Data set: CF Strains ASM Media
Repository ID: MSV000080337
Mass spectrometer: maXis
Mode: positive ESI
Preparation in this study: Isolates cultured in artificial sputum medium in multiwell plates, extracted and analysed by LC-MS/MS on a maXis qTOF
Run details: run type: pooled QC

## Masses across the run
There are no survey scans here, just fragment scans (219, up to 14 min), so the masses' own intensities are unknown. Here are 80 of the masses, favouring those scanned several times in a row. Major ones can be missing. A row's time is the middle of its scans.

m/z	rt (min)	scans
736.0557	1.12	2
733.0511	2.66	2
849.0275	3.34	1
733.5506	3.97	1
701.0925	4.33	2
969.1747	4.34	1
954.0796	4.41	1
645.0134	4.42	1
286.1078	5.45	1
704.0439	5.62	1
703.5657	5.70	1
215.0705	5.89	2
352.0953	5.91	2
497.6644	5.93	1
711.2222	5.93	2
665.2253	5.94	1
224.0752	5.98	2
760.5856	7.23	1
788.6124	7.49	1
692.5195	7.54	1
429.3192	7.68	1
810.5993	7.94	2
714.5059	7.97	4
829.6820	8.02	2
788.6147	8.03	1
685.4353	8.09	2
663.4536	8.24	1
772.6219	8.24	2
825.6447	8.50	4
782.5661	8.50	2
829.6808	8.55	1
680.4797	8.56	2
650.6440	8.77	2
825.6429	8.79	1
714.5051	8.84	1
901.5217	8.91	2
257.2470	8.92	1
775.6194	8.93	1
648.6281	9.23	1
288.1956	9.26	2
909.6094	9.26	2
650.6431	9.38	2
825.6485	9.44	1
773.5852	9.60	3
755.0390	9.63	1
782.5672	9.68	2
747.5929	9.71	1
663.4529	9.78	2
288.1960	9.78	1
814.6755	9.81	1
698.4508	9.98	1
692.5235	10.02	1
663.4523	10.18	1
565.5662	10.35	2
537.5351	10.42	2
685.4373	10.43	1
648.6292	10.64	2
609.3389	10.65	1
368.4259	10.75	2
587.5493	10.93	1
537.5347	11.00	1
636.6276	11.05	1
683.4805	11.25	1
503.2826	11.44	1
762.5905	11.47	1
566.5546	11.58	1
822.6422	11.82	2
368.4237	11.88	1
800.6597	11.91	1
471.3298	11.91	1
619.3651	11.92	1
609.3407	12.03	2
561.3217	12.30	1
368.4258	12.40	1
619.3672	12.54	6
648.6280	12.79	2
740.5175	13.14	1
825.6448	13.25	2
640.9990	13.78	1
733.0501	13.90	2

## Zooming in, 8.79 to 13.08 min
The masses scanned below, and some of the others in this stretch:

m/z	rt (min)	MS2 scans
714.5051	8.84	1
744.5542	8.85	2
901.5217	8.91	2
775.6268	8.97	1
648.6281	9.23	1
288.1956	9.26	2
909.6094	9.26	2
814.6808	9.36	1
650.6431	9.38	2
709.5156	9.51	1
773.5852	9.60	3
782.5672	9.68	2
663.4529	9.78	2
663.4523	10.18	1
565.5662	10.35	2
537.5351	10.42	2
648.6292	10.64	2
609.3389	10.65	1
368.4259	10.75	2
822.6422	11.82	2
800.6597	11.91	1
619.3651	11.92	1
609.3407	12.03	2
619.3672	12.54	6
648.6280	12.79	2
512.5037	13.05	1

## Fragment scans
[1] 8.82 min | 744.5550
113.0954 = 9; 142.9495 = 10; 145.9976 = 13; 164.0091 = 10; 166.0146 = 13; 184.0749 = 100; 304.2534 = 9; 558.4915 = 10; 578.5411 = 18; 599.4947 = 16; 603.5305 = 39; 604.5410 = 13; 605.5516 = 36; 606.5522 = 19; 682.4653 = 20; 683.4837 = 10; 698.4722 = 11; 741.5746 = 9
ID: Tentative composition C41H79NO8P+. (p = 0.74).
Peaks: m/z 605.5516 C39H73O4+; m/z 604.5410 C35H75NO4P+; m/z 558.4915 C36H64NO3+; m/z 166.0146 C7H4NO4+; m/z 113.0954 C7H13O+

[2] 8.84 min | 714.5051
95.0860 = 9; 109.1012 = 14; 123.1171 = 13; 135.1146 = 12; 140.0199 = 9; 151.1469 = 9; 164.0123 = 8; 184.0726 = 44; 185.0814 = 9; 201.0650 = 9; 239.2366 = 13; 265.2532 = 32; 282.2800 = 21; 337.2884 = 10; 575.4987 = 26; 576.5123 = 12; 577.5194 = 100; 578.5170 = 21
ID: Ion C39H73NO8P+, likely [M+H]+ of C39H72NO8P; structure open. (p = 0.78).
Peaks: m/z 578.5170 C36H68NO4+; m/z 577.5194 C37H69O4+; m/z 282.2800 C18H36NO+; m/z 265.2532 C18H33O+; m/z 239.2366 C16H31O+; m/z 185.0814 C9H13O4+; m/z 184.0726 C5H15NO4P+; m/z 151.1469 C11H19+; m/z 123.1171 C9H15+; m/z 109.1012 C8H13+; m/z 95.0860 C7H11+

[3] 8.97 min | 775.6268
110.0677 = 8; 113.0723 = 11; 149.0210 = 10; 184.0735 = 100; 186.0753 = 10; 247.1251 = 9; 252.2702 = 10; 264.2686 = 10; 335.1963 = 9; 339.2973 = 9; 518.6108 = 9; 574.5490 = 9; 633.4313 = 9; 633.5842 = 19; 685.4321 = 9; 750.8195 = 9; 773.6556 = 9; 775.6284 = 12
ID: Tentative composition C43H88N2O7P+.
Peaks: m/z 775.6284 precursor; m/z 264.2686 C18H34N+; m/z 252.2702 C17H34N+; m/z 184.0735 C5H15NO4P+; m/z 113.0723 C5H9N2O+

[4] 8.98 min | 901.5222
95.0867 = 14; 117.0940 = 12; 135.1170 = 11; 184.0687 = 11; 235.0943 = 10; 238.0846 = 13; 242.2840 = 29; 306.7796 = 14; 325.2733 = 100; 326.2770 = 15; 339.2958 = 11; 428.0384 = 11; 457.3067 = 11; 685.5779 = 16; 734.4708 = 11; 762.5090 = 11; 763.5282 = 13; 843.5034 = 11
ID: By mass alone: 135.1170 C10H15+, 95.0867 C7H11+.

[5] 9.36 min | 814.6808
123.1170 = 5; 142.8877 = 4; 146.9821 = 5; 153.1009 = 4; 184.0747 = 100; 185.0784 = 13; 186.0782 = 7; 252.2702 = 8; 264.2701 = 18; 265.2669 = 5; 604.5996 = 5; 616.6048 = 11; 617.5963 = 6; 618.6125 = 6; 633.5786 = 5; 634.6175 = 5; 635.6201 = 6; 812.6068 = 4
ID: Tentatively the lipid SM 41:3;O2 (C46H89N2O6P, [M+NH4]+). (p = 0.64).
Peaks: m/z 635.6201 C44H79N2+; m/z 616.6048 C41H78NO2+; m/z 264.2701 C18H34N+; m/z 252.2702 C17H34N+; m/z 123.1170 C9H15+

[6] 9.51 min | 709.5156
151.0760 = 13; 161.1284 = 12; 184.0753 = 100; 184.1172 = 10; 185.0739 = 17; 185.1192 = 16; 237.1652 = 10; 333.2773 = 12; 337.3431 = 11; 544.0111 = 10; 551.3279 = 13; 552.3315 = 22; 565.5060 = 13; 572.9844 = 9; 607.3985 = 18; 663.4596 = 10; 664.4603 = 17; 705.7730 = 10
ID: Losses from the precursor: C2H7N to 664.4603.

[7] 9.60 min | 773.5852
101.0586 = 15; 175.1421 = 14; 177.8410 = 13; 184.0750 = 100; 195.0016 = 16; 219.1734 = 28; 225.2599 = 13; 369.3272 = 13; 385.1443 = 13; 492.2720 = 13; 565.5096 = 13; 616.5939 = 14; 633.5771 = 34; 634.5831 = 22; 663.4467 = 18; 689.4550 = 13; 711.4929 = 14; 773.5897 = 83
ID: Unknown.

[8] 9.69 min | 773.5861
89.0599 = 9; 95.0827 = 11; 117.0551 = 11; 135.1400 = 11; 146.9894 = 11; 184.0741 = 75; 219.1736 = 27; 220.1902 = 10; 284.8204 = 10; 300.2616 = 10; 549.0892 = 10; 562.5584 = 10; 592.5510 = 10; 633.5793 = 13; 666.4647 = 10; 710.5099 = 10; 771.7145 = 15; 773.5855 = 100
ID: By mass alone: 117.0551 C5H9O3+, 89.0599 C4H9O2+.

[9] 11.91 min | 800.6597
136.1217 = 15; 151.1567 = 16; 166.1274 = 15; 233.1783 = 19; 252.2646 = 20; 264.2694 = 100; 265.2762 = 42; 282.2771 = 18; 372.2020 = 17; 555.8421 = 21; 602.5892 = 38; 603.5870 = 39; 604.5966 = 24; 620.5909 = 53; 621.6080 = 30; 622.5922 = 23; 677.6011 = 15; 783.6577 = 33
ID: Ion C46H90NO9+, likely [M+H]+ of C46H89NO9; structure open. (p = 0.78).
Peaks: m/z 622.5922 C43H76NO+; m/z 603.5870 C44H75+; m/z 602.5892 C40H76NO2+; m/z 372.2020 C18H30NO7+; m/z 282.2771 C18H36NO+; m/z 264.2694 C18H34N+

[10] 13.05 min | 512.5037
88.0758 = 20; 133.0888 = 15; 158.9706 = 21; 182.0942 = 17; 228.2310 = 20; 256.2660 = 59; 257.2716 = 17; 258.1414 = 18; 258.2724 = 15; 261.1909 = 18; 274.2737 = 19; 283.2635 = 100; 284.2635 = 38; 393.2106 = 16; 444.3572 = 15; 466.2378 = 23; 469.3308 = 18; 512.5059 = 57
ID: Tentative composition C32H66NO3+.

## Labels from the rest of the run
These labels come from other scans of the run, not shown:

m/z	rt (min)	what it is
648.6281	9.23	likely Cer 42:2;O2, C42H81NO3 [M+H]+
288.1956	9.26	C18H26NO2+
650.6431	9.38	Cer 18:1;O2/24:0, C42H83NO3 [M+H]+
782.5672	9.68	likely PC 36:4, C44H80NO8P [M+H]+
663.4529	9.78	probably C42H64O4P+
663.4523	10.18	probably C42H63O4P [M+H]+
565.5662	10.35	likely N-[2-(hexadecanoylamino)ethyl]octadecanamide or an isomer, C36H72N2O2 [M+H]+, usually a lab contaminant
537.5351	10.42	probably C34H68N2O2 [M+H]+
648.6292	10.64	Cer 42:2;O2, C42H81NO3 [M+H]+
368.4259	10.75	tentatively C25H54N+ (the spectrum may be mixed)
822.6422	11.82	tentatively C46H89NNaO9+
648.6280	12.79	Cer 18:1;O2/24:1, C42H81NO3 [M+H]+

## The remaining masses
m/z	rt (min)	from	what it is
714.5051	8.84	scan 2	probably C39H72NO8P [M+H]+
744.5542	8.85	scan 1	tentatively C41H79NO8P+
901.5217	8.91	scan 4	unknown
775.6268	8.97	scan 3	tentatively C43H88N2O7P+
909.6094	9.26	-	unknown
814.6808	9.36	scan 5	tentatively SM 41:3;O2, C46H89N2O6P [M+NH4]+
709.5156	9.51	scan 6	unknown
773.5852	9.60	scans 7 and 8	unknown
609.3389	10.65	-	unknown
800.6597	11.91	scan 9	probably C46H89NO9 [M+H]+
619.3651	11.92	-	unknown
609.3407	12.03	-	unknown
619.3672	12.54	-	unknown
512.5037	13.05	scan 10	tentatively C32H66NO3+